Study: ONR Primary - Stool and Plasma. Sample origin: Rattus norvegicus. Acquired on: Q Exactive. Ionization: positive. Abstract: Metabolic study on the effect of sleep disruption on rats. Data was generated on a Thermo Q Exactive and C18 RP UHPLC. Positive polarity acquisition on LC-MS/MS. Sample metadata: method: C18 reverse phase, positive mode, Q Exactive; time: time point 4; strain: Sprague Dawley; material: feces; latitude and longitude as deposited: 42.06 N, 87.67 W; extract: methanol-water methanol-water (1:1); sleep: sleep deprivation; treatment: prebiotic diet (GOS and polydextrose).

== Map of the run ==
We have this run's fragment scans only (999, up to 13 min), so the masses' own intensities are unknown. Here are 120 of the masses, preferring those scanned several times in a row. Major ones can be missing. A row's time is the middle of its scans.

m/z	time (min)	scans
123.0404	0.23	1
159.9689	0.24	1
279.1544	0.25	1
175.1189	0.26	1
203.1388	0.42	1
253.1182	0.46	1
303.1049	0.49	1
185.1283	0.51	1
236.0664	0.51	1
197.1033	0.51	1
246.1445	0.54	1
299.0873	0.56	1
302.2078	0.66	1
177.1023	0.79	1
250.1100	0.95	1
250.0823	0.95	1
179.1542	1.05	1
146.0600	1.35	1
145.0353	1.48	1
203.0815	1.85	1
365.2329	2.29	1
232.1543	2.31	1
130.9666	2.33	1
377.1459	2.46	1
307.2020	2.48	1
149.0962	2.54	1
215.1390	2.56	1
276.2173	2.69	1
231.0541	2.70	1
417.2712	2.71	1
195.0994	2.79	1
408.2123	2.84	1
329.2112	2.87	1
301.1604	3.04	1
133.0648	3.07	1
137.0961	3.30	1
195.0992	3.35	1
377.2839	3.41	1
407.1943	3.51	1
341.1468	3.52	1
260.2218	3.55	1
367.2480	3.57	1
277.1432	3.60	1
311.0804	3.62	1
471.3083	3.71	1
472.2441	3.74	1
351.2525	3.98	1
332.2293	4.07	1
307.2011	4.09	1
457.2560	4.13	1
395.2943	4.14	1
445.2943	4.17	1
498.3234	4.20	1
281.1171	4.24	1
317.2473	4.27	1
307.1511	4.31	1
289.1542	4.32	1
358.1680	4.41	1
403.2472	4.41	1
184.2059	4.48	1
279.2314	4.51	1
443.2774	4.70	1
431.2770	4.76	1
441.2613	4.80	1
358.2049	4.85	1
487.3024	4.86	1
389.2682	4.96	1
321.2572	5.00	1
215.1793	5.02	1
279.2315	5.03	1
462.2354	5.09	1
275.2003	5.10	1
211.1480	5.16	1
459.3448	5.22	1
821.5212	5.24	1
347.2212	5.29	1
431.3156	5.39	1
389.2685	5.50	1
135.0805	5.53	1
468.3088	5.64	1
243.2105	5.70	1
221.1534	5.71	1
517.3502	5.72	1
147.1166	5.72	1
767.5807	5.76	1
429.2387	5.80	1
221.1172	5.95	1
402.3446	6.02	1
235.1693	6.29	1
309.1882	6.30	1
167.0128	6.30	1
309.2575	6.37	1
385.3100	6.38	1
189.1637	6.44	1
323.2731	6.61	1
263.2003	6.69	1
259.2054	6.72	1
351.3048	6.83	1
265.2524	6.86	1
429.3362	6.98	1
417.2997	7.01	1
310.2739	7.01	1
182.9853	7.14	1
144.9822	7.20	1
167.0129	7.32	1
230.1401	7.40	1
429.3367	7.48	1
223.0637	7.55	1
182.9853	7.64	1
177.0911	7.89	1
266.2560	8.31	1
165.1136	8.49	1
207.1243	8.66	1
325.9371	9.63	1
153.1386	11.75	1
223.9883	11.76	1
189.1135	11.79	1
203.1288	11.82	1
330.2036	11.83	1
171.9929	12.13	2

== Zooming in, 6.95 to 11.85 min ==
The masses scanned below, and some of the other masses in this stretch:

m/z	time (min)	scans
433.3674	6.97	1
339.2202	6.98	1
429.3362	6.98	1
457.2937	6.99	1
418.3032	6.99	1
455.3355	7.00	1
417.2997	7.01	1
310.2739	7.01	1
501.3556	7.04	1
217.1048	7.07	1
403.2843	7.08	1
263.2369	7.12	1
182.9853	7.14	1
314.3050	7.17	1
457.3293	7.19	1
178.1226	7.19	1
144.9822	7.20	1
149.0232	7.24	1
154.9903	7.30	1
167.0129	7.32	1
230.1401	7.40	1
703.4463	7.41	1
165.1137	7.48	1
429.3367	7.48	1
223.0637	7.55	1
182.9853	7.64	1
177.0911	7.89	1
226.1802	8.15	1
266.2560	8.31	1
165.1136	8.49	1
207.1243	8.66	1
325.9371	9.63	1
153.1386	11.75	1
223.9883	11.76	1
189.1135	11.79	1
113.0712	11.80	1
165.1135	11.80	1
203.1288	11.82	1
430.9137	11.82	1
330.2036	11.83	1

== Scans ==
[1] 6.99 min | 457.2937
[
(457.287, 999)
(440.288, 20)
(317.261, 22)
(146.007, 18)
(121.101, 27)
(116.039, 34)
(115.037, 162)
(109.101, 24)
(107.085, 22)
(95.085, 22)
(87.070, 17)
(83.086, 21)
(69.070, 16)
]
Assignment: By mass alone: 121.101 C9H13+, 109.101 C8H13+, 95.085 C7H11+, 83.086 C6H11+, 69.070 C5H9+. No confident formula. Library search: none.

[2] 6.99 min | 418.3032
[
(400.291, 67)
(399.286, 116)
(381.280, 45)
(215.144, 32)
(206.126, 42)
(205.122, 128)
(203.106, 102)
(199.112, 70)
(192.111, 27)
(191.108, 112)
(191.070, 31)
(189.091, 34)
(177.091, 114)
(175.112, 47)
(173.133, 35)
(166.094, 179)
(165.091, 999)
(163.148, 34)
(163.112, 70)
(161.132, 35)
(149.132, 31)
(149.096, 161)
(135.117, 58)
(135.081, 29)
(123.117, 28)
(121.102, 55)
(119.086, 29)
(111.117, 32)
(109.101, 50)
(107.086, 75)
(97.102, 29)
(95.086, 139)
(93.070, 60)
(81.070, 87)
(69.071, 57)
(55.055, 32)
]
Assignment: Ion C26H41O4+, likely [M+H]+ of C26H40O4; structure open. The selected precursor is its M+1 isotope peak. Confidence 0.73.

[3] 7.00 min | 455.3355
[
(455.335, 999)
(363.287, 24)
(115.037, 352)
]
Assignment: Ion C24H48NaO6+, likely [M+Na]+ of C24H48O6; structure open. Confidence 1.00. Class: Fatty Acyls.
Peaks: 455.335 precursor | 363.287 C21H40NaO3+ (loss of C3H8O3) | 115.037 C3H8NaO3+

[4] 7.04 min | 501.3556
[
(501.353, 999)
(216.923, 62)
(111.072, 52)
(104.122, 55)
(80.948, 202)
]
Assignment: Best ion formula, uncertain: C29H50NaO5+. This ion alone may not settle the call.

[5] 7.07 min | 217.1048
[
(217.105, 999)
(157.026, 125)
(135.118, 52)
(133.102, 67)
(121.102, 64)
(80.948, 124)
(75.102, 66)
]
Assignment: Likely inorganic or metal-containing ion. This scan alone may not settle the call. Confidence 0.78.

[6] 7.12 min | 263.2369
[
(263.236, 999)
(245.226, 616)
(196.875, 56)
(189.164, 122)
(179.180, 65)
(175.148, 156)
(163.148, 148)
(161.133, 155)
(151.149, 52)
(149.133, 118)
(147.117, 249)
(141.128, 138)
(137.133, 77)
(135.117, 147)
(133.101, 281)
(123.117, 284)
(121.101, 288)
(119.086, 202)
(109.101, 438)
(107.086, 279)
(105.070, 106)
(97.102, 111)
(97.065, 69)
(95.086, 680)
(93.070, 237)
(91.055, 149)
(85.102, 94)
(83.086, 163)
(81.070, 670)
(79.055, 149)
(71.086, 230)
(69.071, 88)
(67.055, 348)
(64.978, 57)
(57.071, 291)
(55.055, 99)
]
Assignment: The ion is C18H31O+. Confidence 1.00. Class: Fatty Acyls.
Peaks: 263.236 precursor | 245.226 C18H29+ (loss of H2O) | 189.164 C14H21+ (loss of C4H10O) | 179.180 C13H23+ (loss of C5H8O) | 175.148 C13H19+ (loss of C5H12O) | 163.148 C12H19+ | 161.133 C12H17+ | 151.149 C11H19+ | 149.133 C11H17+ | 147.117 C11H15+ | 141.128 C9H17O+ | 137.133 C10H17+ | 135.117 C10H15+ | 133.101 C10H13+ | 123.117 C9H15+ | 121.101 C9H13+ | 119.086 C9H11+ | 109.101 C8H13+ | 107.086 C8H11+ | 105.070 C8H9+ | 97.102 C7H13+ | 97.065 C6H9O+ | 95.086 C7H11+ | 93.070 C7H9+ | 91.055 C7H7+ | 85.102 C6H13+ | 83.086 C6H11+ | 81.070 C6H9+ | 79.055 C6H7+ | 71.086 C5H11+ | 69.071 C5H9+ | 67.055 C5H7+ | 57.071 C4H9+ | 55.055 C4H7+

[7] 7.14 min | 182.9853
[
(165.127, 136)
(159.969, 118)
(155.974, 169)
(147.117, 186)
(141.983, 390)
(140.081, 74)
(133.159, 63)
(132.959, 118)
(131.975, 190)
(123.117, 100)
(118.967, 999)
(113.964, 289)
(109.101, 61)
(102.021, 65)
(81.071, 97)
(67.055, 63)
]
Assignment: Likely inorganic or metal-containing ion. Confidence 0.80.

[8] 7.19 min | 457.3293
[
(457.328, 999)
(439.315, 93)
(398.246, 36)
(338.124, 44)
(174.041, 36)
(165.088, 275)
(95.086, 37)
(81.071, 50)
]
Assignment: By mass alone: 174.041 C7H4N5O+, 95.086 C7H11+. No confident formula. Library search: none.

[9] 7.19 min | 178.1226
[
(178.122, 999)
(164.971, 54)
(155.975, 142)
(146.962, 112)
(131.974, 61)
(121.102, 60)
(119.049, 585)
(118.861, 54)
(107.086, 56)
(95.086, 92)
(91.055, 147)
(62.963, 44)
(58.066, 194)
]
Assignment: Ion C11H16NO+, likely [M]+ of C11H16NO; structure open. Confidence 0.86.
Peaks: 178.122 precursor | 121.102 C9H13+ (loss of C2H3NO) | 119.049 C8H7O+ (loss of C3H9N) | 107.086 C8H11+ (loss of C3H5NO) | 95.086 C7H11+ (loss of C4H5NO) | 91.055 C7H7+ (loss of C4H9NO) | 58.066 C3H8N+
Structure candidates for C11H16NO [M]+, most likely first: 0.35 (2-formylphenyl)methyl-trimethylazanium, C[N+](C)(C)Cc1ccccc1C=O | 0.14 trimethyl(phenacyl)azanium, C[N+](C)(C)CC(=O)c1ccccc1 | 0.12 (3-formylphenyl)methyl-trimethylazanium, C[N+](C)(C)Cc1cccc(C=O)c1 | 0.10 (4-formylphenyl)methyl-trimethylazanium, C[N+](C)(C)Cc1ccc(C=O)cc1 | 0.29 none of these

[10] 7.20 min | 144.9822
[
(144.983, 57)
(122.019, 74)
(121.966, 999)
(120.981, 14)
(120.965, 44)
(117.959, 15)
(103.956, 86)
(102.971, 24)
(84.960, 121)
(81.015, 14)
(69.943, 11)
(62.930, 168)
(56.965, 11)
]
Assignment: Likely inorganic or metal-containing ion. Confidence 0.80.

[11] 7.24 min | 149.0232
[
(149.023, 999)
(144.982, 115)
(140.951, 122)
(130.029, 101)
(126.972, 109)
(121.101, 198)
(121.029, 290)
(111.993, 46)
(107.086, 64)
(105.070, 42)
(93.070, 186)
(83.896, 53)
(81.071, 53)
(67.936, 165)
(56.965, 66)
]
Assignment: Best ion formula, uncertain: C8H5O3+.

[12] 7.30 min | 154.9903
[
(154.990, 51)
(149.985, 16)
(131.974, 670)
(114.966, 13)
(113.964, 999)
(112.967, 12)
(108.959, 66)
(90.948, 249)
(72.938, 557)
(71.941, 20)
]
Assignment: Likely inorganic or metal-containing ion. Confidence 0.80.

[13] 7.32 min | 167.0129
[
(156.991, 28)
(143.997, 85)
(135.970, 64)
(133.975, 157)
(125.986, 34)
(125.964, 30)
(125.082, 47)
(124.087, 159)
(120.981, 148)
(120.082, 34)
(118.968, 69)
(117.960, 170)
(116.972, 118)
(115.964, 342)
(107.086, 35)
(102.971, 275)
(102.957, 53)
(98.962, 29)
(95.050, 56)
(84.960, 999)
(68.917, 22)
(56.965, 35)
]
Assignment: Likely inorganic or metal-containing ion. Confidence 0.80.

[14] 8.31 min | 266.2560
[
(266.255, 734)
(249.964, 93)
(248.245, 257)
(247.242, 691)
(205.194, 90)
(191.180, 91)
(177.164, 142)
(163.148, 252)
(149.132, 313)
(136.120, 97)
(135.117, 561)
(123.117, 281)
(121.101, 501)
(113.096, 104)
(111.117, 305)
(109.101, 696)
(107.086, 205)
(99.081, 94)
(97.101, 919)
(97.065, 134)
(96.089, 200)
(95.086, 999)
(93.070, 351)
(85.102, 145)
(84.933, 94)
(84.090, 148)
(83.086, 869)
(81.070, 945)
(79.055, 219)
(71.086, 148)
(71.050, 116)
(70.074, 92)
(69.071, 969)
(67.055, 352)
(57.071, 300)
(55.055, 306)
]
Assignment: Best ion formula, uncertain: C18H33O+. The selected precursor is its M+1 isotope peak. Confidence 0.63.

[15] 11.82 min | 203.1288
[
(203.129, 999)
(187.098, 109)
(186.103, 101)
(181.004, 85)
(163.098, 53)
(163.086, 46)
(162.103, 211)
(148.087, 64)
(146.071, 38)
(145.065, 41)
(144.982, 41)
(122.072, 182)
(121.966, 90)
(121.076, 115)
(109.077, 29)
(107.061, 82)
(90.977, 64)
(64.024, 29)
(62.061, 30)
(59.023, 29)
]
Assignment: The ion is C11H15N4+. Confidence 0.98.
Peaks: 203.129 precursor | 187.098 C10H11N4+ (loss of CH4) | 186.103 C11H12N3+ (loss of NH3) | 163.098 C8H11N4+ (loss of C3H4) | 162.103 C9H12N3+ (loss of C2H3N) | 148.087 C8H10N3+ (loss of C3H5N) | 146.071 C8H8N3+ (loss of C3H7N) | 122.072 C6H8N3+ (loss of C5H7N) | 121.076 C7H9N2+ (loss of C4H6N2) | 109.077 C6H9N2+ (loss of C5H6N2) | 107.061 C6H7N2+ (loss of C5H8N2)

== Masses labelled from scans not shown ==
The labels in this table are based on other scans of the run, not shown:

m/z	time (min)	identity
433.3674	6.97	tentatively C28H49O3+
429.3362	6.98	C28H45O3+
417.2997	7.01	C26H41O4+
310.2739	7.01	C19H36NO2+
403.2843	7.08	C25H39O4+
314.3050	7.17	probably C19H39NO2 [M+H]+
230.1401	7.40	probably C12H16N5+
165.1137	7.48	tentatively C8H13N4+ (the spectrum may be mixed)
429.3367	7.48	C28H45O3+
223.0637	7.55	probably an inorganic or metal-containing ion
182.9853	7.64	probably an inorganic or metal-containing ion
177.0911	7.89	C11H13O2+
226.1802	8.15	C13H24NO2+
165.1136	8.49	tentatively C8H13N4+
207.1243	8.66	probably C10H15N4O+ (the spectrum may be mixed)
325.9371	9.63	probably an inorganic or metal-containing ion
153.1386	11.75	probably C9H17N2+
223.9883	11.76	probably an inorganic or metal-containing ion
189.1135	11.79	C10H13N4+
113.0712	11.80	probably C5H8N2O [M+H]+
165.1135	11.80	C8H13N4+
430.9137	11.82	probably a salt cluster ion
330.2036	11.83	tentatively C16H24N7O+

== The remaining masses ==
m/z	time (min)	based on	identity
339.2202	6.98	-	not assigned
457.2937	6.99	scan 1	not assigned
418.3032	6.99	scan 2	perhaps an isotope peak of C26H41O4+
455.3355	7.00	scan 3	probably C24H48O6 [M+Na]+
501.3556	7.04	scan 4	tentatively C29H50NaO5+
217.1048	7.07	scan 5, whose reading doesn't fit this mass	not assigned
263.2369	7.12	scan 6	C18H31O+
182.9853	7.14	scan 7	probably an inorganic or metal-containing ion
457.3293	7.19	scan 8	not assigned
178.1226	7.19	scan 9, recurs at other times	probably C11H16NO [M]+ (perhaps background, or a peak's tail)
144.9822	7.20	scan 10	probably an inorganic or metal-containing ion
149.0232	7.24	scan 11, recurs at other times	tentatively C8H5O3+ (perhaps background, or a peak's tail)
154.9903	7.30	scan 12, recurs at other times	probably an inorganic or metal-containing ion (perhaps background, or a peak's tail)
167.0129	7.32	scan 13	probably an inorganic or metal-containing ion
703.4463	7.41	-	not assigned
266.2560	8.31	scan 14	perhaps an isotope peak of C18H33O+
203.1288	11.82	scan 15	C11H15N4+